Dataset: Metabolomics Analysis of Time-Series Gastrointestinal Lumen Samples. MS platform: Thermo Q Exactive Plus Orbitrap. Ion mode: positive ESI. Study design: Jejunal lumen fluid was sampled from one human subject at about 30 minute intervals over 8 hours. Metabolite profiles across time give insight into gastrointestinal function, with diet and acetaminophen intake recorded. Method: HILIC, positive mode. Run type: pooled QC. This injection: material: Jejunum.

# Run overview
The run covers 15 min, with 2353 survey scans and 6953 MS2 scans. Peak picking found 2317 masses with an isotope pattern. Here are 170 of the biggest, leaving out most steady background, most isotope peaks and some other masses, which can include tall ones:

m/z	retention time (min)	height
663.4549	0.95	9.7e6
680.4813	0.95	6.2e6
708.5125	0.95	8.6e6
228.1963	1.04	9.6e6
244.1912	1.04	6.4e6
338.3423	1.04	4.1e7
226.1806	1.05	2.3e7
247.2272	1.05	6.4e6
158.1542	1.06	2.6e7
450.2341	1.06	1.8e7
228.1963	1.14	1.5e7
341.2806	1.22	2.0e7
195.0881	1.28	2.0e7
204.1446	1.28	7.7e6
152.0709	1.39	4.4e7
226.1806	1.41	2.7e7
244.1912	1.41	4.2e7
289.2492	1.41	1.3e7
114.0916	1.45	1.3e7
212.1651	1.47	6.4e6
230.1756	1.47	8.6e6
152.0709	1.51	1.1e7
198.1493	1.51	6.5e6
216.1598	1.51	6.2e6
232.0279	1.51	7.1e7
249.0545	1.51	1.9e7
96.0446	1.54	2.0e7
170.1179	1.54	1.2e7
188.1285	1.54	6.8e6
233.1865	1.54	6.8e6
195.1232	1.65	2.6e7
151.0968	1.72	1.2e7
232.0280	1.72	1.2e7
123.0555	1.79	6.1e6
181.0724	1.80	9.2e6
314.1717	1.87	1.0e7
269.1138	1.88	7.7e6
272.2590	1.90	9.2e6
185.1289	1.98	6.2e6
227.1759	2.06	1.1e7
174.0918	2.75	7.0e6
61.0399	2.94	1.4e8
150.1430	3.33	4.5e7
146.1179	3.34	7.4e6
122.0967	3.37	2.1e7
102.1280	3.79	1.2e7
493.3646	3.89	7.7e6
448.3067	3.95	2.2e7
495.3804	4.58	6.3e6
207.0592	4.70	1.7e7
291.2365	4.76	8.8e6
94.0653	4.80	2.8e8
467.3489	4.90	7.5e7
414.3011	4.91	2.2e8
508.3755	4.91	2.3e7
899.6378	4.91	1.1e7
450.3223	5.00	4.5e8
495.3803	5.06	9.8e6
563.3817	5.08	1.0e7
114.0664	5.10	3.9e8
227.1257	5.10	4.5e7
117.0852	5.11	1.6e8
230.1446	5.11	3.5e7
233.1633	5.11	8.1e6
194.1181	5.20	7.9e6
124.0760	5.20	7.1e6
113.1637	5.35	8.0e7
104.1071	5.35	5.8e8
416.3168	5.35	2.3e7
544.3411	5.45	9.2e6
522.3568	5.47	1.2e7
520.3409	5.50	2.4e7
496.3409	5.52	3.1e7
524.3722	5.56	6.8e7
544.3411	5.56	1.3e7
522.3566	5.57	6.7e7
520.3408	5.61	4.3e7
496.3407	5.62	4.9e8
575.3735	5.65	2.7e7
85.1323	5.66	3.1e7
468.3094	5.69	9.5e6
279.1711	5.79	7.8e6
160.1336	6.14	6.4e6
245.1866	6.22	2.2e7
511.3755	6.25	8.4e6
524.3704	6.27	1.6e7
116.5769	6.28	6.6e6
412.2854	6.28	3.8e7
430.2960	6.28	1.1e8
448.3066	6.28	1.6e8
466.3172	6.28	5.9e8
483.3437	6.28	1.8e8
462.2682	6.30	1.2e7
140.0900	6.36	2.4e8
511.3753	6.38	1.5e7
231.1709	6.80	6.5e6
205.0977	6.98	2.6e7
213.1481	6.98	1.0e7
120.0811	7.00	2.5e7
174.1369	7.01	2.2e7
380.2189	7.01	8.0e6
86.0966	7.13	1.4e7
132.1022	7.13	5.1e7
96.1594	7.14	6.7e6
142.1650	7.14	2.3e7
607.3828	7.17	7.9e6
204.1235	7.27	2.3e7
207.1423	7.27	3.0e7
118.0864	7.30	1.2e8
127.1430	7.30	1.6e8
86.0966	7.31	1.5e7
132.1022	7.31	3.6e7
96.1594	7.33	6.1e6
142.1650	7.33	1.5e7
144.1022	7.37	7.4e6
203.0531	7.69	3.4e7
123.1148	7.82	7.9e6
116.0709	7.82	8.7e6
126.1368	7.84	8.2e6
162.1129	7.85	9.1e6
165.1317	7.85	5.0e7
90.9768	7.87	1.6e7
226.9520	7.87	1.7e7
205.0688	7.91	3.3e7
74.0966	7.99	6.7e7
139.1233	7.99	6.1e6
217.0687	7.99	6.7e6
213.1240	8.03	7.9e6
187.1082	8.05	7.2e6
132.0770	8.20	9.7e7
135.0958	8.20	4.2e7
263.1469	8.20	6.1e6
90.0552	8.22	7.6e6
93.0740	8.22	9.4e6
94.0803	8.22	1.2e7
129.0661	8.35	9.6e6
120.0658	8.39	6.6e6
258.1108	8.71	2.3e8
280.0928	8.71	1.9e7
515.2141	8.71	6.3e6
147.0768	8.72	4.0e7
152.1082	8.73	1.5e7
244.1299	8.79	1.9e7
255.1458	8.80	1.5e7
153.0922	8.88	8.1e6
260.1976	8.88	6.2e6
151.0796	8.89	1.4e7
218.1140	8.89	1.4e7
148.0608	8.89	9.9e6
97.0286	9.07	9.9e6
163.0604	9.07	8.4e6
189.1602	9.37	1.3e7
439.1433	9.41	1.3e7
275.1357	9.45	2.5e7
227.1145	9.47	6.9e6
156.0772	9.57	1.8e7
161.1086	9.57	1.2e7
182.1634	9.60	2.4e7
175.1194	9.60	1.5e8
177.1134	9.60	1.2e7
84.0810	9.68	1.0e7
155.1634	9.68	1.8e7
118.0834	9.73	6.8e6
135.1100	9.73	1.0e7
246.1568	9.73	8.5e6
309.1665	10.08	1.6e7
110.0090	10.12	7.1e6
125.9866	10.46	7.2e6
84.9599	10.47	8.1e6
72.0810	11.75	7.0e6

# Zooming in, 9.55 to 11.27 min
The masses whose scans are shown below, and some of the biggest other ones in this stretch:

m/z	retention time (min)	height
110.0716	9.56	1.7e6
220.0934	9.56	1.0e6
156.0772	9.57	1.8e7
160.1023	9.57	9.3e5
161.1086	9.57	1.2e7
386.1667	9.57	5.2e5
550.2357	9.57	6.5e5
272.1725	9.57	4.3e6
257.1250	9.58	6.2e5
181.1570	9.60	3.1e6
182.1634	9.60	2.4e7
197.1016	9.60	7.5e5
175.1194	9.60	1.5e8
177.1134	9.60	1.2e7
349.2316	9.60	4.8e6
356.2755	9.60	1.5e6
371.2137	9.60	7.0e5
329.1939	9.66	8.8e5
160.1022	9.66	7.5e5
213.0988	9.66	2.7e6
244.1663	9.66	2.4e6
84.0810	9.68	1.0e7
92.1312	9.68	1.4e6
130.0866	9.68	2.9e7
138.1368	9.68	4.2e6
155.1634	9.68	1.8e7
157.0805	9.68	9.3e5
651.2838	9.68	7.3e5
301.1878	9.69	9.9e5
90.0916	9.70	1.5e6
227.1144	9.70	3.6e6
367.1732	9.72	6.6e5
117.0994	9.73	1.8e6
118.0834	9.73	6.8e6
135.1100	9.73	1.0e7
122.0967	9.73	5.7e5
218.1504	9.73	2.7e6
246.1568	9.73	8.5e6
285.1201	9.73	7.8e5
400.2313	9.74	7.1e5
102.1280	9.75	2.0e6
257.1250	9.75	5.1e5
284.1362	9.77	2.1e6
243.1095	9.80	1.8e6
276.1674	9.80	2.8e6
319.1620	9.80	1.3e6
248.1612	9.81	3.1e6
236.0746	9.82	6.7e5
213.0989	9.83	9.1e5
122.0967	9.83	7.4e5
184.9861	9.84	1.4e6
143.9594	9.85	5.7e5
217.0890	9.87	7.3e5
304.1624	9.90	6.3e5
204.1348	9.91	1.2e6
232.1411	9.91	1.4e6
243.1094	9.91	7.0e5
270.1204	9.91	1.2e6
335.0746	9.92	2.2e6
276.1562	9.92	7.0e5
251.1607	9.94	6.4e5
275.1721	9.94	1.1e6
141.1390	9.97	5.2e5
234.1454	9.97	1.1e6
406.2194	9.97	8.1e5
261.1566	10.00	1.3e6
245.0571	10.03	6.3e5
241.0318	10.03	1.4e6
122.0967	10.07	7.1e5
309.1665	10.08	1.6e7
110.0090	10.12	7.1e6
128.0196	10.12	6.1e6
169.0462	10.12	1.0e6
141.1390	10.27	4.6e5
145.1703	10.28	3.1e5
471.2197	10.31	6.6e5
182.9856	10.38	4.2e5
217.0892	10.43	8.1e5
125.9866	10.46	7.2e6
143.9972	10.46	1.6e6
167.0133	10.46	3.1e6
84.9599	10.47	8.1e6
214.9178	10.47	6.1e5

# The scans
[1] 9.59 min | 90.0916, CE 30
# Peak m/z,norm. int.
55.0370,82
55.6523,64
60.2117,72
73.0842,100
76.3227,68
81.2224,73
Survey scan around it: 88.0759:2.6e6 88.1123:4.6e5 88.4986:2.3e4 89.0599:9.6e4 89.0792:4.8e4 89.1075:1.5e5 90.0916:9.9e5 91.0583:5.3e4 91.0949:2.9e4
Ion formula C4H12NO+; adduct and structure open. A better scan would help confirm this. Much of the strong signal is not assigned to this ion.

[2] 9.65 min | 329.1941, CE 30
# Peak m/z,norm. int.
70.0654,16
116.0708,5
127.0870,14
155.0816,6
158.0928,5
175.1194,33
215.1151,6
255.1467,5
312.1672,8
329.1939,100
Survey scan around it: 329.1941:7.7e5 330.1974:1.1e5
[M+H]+ of C13H24N6O4; probably H-Gly-Pro-Arg-OH, NCC(=O)N1CCCC1C(=O)NC(CCCN=C(N)N)C(=O)O or a near isomer. (p = 0.74).
Peak formulas, by exact mass: 70.0654 = C4H8N+; 116.0708 = C5H10NO2+; 127.0870 = C6H11N2O+; 155.0816 = C7H11N2O2+; 158.0928 = C6H12N3O2+; 175.1194 = C6H15N4O2+; 215.1151 = C8H15N4O3+; 312.1672 = C13H22N5O4+; 329.1939 = C13H25N6O4+ precursor

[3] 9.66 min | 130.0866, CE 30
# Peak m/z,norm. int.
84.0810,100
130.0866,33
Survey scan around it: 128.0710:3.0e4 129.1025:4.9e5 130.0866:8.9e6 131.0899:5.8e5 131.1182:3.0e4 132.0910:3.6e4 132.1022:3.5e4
Ion C6H12NO2+, likely [M+H]+ of C6H11NO2; structure open. (p = 0.97).
Peak formulas, by exact mass: 84.0810 = C5H10N+; 130.0866 = C6H12NO2+ precursor

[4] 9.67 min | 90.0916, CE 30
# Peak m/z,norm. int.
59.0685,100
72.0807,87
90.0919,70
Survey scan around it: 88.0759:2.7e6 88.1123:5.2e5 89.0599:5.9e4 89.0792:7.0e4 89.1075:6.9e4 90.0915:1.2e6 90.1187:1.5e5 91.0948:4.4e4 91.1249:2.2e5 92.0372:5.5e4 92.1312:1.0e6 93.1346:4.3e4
Ion C4H12NO+, likely [M+H]+ of C4H11NO; structure open.

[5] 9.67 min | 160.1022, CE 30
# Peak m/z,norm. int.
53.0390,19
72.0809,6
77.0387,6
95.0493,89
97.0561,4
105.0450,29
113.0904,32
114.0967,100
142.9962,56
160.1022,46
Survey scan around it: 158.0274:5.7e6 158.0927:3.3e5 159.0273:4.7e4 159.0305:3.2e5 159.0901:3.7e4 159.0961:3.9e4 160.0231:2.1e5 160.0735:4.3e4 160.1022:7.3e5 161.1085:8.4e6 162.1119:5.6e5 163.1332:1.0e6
Precursor loses CH2O2 to 114.0967. Formula: undetermined. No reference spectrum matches.

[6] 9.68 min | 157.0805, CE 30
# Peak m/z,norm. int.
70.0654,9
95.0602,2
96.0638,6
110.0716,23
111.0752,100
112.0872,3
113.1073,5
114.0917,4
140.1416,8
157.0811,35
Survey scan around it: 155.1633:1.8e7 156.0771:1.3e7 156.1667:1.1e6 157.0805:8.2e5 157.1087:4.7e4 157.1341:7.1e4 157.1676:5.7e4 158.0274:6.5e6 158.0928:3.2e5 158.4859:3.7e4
Ion formula C6H10N3O2+; adduct and structure open. The selected precursor is its M+1 isotope peak.

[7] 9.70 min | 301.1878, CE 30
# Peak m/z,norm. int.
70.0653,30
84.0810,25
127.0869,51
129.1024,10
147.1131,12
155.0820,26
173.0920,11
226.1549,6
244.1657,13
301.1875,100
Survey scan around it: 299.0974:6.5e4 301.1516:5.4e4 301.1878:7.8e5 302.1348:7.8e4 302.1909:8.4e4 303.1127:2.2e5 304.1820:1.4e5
Tentatively glycylprolyllysine, NCCCCC(NC(=O)C1CCCN1C(=O)CN)C(=O)O or a related isomer (C13H24N4O4, [M+H]+). (p = 0.54).
Peak formulas, by exact mass: 70.0653 = C4H8N+; 84.0810 = C5H10N+; 127.0869 = C6H11N2O+; 129.1024 = C6H13N2O+; 147.1131 = C6H15N2O2+; 155.0820 = C7H11N2O2+; 173.0920 = C7H13N2O3+; 226.1549 = C11H20N3O2+; 244.1657 = C11H22N3O3+; 301.1875 = C13H25N4O4+ precursor

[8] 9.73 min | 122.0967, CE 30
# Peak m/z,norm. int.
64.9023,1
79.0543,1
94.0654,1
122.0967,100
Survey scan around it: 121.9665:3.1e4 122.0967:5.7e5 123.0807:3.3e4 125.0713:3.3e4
Ion C8H12N+, likely [M+H]+ of C8H11N; structure open. (p = 0.82).
Ranked candidates for C8H11N [M+H]+: N-ethylaniline, CCNc1ccccc1, p=0.27; 2-Ethylaniline, CCc1ccccc1N, p=0.07; other, p=0.66
Peak formulas, by exact mass: 79.0543 = C6H7+; 94.0654 = C6H8N+; 122.0967 = C8H12N+ precursor

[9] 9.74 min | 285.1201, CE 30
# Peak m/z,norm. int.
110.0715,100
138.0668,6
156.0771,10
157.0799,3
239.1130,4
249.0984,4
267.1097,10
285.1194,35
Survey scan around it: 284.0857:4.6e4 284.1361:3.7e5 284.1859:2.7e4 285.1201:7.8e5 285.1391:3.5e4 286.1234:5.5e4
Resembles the [M+H]+ spectrum of Histidylserine (NC(Cc1cnc[nH]1)C(=O)NC(CO)C(=O)O, m/z 243.1088); the precursor differs by +C2H2O. 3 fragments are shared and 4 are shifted. That gives C11H16N4O5 ([M+H]+).
Peak formulas, by exact mass: 110.0715 = C5H8N3+; 138.0668 = C6H8N3O+; 156.0771 = C6H10N3O2+; 249.0984 = C11H13N4O3+; 267.1097 = C11H15N4O4+; 285.1194 = C11H17N4O5+ precursor

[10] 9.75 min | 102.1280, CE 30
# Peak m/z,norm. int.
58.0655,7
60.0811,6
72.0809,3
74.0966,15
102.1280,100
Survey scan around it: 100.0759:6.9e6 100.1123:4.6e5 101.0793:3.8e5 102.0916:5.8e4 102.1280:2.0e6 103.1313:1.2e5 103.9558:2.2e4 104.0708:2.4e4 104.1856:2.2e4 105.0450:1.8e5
[M+H]+ of C6H15N; best candidate, uncertain: Triethylamine, CCN(CC)CC. (p = 0.59).
Ranked candidates for C6H15N [M+H]+: Triethylamine, CCN(CC)CC, p=0.59; other, p=0.41
Peak formulas, by exact mass: 58.0655 = C3H8N+; 60.0811 = C3H10N+; 72.0809 = C4H10N+; 74.0966 = C4H12N+; 102.1280 = C6H16N+ precursor

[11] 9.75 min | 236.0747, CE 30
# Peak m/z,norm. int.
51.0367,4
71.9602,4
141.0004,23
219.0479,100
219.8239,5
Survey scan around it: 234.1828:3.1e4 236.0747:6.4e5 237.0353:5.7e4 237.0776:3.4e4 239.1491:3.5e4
Ion formula probably C12H14NO2S+. (p = 0.52).
Peak formulas, by exact mass: 141.0004 = C6H5O2S+; 219.0479 = C12H11O2S+

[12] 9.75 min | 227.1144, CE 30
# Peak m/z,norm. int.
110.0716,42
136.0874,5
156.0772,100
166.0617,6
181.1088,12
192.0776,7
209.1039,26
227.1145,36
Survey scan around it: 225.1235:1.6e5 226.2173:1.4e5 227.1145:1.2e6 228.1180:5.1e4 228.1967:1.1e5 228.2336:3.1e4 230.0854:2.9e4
Tentatively Alanylhistidine, CC(N)C(=O)NC(Cc1cnc[nH]1)C(=O)O or a related isomer (C9H14N4O3, [M+H]+). (p = 0.66). Likely class: Carboxylic acids and derivatives.
Peak formulas, by exact mass: 110.0716 = C5H8N3+; 136.0874 = C7H10N3+; 156.0772 = C6H10N3O2+; 166.0617 = C7H8N3O2+; 181.1088 = C8H13N4O+; 192.0776 = C9H10N3O2+; 209.1039 = C9H13N4O2+; 227.1145 = C9H15N4O3+ precursor

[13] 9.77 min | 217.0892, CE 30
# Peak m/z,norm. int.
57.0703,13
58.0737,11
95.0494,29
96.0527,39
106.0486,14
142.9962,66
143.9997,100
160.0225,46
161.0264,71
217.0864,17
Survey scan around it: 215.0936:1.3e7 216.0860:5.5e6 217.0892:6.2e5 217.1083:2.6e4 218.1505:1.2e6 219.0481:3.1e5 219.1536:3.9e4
Probably not a sample metabolite as such: magnesium adduct ion, MgC4H16N3O4Na+. (p = 0.55)

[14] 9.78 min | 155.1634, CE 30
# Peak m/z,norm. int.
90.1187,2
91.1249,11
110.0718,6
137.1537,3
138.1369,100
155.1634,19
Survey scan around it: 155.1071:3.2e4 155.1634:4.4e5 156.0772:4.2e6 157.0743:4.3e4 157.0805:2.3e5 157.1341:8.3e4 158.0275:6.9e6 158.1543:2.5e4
Precursor loses NH3 to 138.1369. Formula: undetermined. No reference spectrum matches.

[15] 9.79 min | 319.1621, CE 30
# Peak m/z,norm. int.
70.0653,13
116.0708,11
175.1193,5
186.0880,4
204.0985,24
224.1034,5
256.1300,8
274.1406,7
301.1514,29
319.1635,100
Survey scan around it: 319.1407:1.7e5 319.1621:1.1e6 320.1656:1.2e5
Ion C12H23N4O6+, likely [M+H]+ of C12H22N4O6; structure open. (p = 0.87).
Ranked candidates for C12H22N4O6 [M+H]+: Imidazolone A, NC(CCCN=C1NC(=O)C(CC(O)C(O)CO)N1)C(=O)O, p=0.32; NC1=NC(CC(O)C(O)CO)C(=O)N1CCCC(N)C(=O)O, p=0.09; N=C1NC(=O)C(CC(O)C(O)CO)N1CCCC(N)C(=O)O, p=0.07; CC1(O)NC(=NCCCC(N)C(=O)O)NC(C)(C(=O)O)C1O, p=0.04; other, p=0.48
Peak formulas, by exact mass: 70.0653 = C4H8N+; 116.0708 = C5H10NO2+; 175.1193 = C6H15N4O2+; 186.0880 = C7H12N3O3+; 204.0985 = C7H14N3O4+; 224.1034 = C10H14N3O3+; 256.1300 = C11H18N3O4+; 274.1406 = C11H20N3O5+; 301.1514 = C12H21N4O5+; 319.1635 = C12H23N4O6+ precursor

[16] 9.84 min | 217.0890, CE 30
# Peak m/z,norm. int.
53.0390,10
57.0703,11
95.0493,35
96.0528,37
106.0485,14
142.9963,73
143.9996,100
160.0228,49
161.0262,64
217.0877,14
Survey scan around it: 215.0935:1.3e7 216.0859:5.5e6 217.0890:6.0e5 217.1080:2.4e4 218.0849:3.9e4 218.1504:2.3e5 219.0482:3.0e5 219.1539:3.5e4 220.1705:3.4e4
Probably not a sample metabolite as such: magnesium adduct ion, MgC4H16N3O4Na+. (p = 0.55)

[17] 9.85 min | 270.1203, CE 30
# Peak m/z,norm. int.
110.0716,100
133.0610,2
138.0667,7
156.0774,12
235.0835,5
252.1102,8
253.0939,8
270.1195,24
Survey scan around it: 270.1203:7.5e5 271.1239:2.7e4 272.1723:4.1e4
Tentatively Histidinyl-Asparagine, NC(=O)CC(NC(=O)C(N)Cc1cnc[nH]1)C(=O)O or a related isomer (C10H15N5O4, [M+H]+). (p = 0.52).
Ranked candidates for C10H15N5O4 [M+H]+: Histidinyl-Asparagine, NC(=O)CC(NC(=O)C(N)Cc1cnc[nH]1)C(=O)O, p=0.07; Asparaginyl-Histidine, NC(=O)CC(N)C(=O)NC(Cc1c[nH]cn1)C(=O)O, p=0.06; other, p=0.87
Peak formulas, by exact mass: 110.0716 = C5H8N3+; 138.0667 = C6H8N3O+; 156.0774 = C6H10N3O2+; 235.0835 = C10H11N4O3+; 252.1102 = C10H14N5O3+; 253.0939 = C10H13N4O4+; 270.1195 = C10H16N5O4+ precursor

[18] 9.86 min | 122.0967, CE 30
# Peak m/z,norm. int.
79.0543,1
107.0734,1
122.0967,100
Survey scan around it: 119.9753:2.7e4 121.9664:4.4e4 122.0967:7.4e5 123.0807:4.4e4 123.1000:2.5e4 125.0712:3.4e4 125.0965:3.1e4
Ion C8H12N+, likely [M+H]+ of C8H11N; structure open. A better scan would help confirm this. (p = 0.91).
Ranked candidates for C8H11N [M+H]+: 5-Ethyl-2-methylpyridine, CCc1ccc(C)nc1, p=0.34; 3,5-Xylidine, Cc1cc(C)cc(N)c1, p=0.09; 2-Ethylaniline, CCc1ccccc1N, p=0.07; other, p=0.50
Peak formulas, by exact mass: 79.0543 = C6H7+; 107.0734 = C7H9N+•; 122.0967 = C8H12N+ precursor

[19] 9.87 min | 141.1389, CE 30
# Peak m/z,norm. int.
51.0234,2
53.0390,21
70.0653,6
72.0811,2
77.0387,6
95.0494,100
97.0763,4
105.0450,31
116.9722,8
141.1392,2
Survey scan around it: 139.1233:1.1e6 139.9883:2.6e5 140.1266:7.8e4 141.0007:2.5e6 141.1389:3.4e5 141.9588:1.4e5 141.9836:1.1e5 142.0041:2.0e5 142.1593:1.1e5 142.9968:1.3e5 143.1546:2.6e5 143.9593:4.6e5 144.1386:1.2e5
Ion C8H17N2+, likely [M+H]+ of C8H16N2; structure open. Much of the strong signal is not assigned to this ion. The spectrum may be mixed.

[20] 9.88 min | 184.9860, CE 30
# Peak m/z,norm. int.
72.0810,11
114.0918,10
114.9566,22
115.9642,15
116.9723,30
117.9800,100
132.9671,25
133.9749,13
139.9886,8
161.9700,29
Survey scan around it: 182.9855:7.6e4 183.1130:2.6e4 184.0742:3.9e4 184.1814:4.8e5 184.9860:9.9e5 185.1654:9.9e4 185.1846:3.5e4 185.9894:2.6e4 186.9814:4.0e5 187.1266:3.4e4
Likely inorganic or metal-containing ion. (p = 0.80)

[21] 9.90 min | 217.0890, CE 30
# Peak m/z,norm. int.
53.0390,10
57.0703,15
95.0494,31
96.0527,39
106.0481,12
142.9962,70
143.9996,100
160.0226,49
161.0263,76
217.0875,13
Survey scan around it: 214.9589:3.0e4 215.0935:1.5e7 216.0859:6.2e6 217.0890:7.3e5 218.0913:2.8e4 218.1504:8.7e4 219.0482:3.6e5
Probably not a sample metabolite as such: magnesium adduct ion, MgC4H16N3O4Na+. (p = 0.55)

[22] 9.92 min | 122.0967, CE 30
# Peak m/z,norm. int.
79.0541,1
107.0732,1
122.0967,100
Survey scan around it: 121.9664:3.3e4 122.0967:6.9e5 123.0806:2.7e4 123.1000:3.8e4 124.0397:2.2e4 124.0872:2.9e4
Ion C8H12N+, likely [M+H]+ of C8H11N; structure open. A better scan would help confirm this. (p = 0.75).
Ranked candidates for C8H11N [M+H]+: 2,4,6-Trimethylpyridine, Cc1cc(C)nc(C)c1, p=0.37; 2,6-Xylidine, Cc1cccc(C)c1N, p=0.03; 1,4-dimethylazepine, CC1=CC=CN(C)C=C1, p=0.03; other, p=0.57
Peak formulas, by exact mass: 79.0541 = C6H7+; 107.0732 = C7H9N+•; 122.0967 = C8H12N+ precursor

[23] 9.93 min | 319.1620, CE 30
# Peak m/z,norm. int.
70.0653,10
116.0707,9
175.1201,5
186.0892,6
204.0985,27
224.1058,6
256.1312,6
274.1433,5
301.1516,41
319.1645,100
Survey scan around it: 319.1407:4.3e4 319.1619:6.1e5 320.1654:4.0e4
Precursor loses H2O to 301.1516. Tentative formulas, best first: C12H23N4O6+ 0.97. The first would be C12H22N4O6 as [M+H]+. Under C12H23N4O6+: peaks explained: 301.1516 C12H21N4O5+, 204.0985 C7H14N3O4+, 175.1201 C6H15N4O2+, 116.0707 C5H10NO2+, 70.0653 C4H8N+. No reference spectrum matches.

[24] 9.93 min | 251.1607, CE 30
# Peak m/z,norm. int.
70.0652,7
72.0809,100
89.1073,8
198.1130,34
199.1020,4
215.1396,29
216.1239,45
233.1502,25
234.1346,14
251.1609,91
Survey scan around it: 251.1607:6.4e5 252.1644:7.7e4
Ion C10H23N2O5+, likely [M+H]+ of C10H22N2O5; structure open. (p = 1.00).
Ranked candidates for C10H22N2O5 [M+H]+: NCCCCNCC(=O)C(O)C(O)C(O)CO (in silico), p=0.05; NCCCCNC1C(O)OC(CO)C(O)C1O (in silico), p=0.04; NCCCCNCC1(O)OC(CO)C(O)C1O (in silico), p=0.04; NCCCCNC(C=O)C(O)C(O)C(O)CO (in silico), p=0.03; other, p=0.84
Peak formulas, by exact mass: 70.0652 = C4H8N+; 72.0809 = C4H10N+; 89.1073 = C4H13N2+; 198.1130 = C10H16NO3+; 215.1396 = C10H19N2O3+; 216.1239 = C10H18NO4+; 233.1502 = C10H21N2O4+; 234.1346 = C10H20NO5+; 251.1609 = C10H23N2O5+ precursor

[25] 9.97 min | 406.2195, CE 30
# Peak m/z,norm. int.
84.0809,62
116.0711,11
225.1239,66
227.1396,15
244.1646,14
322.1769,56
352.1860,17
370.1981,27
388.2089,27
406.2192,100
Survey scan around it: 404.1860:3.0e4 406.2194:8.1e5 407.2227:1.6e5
Ion C17H32N3O8+, likely [M+H]+ of C17H31N3O8; structure open. (p = 0.98).
Ranked candidates for C17H31N3O8 [M+H]+: NC(CCCCNCC(=O)C(O)C(O)C(O)CO)C(=O)N1CCCC1C(=O)O (in silico), p=0.08; NCCCCC(NCC(=O)C(O)C(O)C(O)CO)C(=O)N1CCCC1C(=O)O (in silico), p=0.04; NC(CCCCNCC1(O)OC(CO)C(O)C1O)C(=O)N1CCCC1C(=O)O (in silico), p=0.03; other, p=0.85
Peak formulas, by exact mass: 84.0809 = C5H10N+; 116.0711 = C5H10NO2+; 225.1239 = C11H17N2O3+; 227.1396 = C11H19N2O3+; 322.1769 = C16H24N3O4+; 370.1981 = C17H28N3O6+; 388.2089 = C17H30N3O7+; 406.2192 = C17H32N3O8+ precursor

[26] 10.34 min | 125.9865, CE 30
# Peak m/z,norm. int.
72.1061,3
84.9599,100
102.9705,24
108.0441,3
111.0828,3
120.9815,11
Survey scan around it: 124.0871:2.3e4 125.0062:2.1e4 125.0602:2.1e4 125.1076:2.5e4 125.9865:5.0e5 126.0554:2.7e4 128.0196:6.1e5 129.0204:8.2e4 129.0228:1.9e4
Probably not a sample metabolite as such: calcium adduct ion, CaC3H4NO2+. (p = 0.65)

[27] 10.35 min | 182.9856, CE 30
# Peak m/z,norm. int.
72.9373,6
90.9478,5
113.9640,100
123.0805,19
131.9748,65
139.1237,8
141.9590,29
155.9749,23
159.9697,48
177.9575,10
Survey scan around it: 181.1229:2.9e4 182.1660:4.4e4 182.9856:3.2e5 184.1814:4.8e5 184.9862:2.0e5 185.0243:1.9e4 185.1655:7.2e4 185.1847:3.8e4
Likely inorganic or metal-containing ion. (p = 0.80)

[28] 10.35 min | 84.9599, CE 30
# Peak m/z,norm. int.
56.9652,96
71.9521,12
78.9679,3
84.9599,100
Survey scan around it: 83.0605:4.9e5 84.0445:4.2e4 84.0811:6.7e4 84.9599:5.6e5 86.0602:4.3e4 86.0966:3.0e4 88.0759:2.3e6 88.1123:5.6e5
Likely inorganic or metal-containing ion. A better scan would help confirm this. (p = 0.78)

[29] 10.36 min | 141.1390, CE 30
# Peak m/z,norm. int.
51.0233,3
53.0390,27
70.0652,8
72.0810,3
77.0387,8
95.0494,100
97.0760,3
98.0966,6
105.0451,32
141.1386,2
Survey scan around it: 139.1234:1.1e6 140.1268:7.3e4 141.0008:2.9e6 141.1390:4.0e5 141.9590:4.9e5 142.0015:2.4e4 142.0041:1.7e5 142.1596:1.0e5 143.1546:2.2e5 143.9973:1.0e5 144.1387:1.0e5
Ion C8H17N2+, likely [M+H]+ of C8H16N2; structure open. Much of the strong signal is not assigned to this ion. The spectrum may be mixed.

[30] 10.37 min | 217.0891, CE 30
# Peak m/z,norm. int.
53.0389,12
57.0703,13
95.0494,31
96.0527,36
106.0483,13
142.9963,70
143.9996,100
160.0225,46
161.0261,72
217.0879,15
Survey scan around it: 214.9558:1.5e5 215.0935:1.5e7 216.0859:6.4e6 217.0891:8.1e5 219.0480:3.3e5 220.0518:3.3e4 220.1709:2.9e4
Probably not a sample metabolite as such: magnesium adduct ion, MgC4H16N3O4Na+. (p = 0.55)

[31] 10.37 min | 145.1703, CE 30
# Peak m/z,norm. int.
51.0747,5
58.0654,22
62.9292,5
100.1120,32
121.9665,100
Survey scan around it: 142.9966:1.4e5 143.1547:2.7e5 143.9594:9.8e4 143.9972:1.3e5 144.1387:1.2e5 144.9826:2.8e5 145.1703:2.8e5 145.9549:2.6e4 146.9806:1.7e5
Ion formula probably C8H21N2+. Much of the strong signal is not assigned to this ion. The spectrum may be mixed.

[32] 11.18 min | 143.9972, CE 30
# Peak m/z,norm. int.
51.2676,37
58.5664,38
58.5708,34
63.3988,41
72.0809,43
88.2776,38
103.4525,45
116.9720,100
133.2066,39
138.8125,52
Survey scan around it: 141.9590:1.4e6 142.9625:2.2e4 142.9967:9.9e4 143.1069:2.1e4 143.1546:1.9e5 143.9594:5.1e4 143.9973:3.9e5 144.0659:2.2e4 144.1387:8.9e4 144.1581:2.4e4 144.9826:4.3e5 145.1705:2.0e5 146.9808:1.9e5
Likely inorganic or metal-containing ion. A better scan would help confirm this. (p = 0.78)

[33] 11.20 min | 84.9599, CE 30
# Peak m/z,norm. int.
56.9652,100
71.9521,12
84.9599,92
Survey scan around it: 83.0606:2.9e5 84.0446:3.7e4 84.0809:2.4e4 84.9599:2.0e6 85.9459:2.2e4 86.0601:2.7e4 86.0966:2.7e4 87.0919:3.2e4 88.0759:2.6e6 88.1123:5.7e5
Likely inorganic or metal-containing ion. A better scan would help confirm this. (p = 0.78)

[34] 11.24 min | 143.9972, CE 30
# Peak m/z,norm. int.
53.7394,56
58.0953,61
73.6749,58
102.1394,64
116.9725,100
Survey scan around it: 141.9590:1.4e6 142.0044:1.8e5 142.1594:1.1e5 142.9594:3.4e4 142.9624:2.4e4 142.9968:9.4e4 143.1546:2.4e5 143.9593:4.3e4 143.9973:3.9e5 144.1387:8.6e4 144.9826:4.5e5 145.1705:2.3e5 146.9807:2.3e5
Likely inorganic or metal-containing ion. A better scan would help confirm this. (p = 0.78)

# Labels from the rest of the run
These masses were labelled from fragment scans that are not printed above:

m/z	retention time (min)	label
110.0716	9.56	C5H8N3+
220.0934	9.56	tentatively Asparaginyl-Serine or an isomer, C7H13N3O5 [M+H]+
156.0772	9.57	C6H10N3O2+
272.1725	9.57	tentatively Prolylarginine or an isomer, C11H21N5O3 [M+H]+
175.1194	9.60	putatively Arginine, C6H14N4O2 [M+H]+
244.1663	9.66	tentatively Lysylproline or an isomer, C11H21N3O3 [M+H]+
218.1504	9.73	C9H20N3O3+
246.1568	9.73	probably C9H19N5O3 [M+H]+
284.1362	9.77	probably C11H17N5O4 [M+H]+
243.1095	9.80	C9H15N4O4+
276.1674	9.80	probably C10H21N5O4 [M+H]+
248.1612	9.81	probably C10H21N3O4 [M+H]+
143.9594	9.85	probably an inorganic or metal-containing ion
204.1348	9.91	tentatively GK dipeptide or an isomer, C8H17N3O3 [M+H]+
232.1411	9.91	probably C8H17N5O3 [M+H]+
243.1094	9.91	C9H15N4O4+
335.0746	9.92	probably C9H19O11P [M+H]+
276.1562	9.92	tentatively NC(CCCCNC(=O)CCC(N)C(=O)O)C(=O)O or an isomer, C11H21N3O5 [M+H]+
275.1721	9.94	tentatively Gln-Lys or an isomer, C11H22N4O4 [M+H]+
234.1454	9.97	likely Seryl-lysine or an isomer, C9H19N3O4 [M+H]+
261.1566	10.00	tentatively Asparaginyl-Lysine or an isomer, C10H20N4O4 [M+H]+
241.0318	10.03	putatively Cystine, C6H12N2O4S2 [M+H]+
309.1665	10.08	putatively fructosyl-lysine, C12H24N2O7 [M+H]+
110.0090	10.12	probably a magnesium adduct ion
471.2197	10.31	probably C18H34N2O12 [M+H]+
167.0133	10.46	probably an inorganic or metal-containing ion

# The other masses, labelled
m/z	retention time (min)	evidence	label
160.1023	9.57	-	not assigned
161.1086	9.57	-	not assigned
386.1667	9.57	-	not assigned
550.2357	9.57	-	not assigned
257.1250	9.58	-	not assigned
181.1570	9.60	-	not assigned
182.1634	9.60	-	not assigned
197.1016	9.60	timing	probably [M+Na]+ of the molecule that gives 175.1194 (putatively Arginine)
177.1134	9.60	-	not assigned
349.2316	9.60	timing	probably [2M+H]+ of the molecule that gives 175.1194 (putatively Arginine)
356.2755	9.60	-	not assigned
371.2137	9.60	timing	probably [2M+Na]+ of the molecule that gives 175.1194 (putatively Arginine)
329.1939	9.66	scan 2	likely H-Gly-Pro-Arg-OH or an isomer, C13H24N6O4 [M+H]+
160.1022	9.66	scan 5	not assigned
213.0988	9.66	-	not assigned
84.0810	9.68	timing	probably an in-source fragment of the molecule that gives 130.0866 (C6H11NO2)
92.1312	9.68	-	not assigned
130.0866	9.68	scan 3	probably C6H11NO2 [M+H]+
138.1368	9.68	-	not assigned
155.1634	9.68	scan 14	not assigned
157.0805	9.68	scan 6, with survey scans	probably an isotope peak of 156.0772
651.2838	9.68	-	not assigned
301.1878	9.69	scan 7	tentatively glycylprolyllysine or an isomer, C13H24N4O4 [M+H]+
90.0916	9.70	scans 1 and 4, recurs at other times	probably C4H11NO [M+H]+ (perhaps background, or a peak's tail)
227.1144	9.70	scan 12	tentatively Alanylhistidine or an isomer, C9H14N4O3 [M+H]+
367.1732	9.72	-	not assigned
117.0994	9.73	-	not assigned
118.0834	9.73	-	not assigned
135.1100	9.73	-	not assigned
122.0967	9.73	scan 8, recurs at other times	probably C8H11N [M+H]+ (perhaps background, or a peak's tail)
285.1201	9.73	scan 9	probably C11H16N4O5 [M+H]+
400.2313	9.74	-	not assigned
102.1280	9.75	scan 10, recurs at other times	tentatively Triethylamine, C6H15N [M+H]+, usually a lab contaminant (perhaps background, or a peak's tail)
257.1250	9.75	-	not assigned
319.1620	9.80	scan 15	probably C12H22N4O6 [M+H]+
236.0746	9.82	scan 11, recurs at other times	tentatively C12H14NO2S+ (perhaps background, or a peak's tail)
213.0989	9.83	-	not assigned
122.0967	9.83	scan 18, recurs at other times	probably C8H11N [M+H]+ (perhaps background, or a peak's tail)
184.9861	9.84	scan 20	probably an inorganic or metal-containing ion
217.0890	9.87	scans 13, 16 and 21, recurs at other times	probably a magnesium adduct ion (perhaps background, or a peak's tail)
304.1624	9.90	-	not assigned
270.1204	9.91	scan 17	tentatively Histidinyl-Asparagine or an isomer, C10H15N5O4 [M+H]+
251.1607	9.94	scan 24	probably C10H22N2O5 [M+H]+
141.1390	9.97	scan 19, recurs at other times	probably C8H16N2 [M+H]+ (the spectrum may be mixed) (perhaps background, or a peak's tail)
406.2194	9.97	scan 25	probably C17H31N3O8 [M+H]+
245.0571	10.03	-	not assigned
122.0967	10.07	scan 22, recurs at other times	probably C8H11N [M+H]+ (perhaps background, or a peak's tail)
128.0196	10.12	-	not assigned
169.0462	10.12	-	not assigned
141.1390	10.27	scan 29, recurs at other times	probably C8H16N2 [M+H]+ (the spectrum may be mixed) (perhaps background, or a peak's tail)
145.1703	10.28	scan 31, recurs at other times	tentatively C8H21N2+ (the spectrum may be mixed) (perhaps background, or a peak's tail)
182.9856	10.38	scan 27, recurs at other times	probably an inorganic or metal-containing ion (perhaps background, or a peak's tail)
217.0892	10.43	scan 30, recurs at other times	probably a magnesium adduct ion (perhaps background, or a peak's tail)
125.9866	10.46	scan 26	probably a calcium adduct ion
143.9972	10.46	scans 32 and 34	probably an inorganic or metal-containing ion
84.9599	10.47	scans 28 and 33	probably an inorganic or metal-containing ion
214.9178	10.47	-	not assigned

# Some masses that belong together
- At 9.60 min, 4 masses probably come from one molecule, putatively Arginine (C6H14N4O2): 175.1194 [M+H]+, 197.1016 [M+Na]+, 349.2316 [2M+H]+ and 371.2137 [2M+Na]+.
- At 9.68 min, 2 masses probably come from one molecule, C6H11NO2: 130.0866 [M+H]+ and 84.0810 fragment.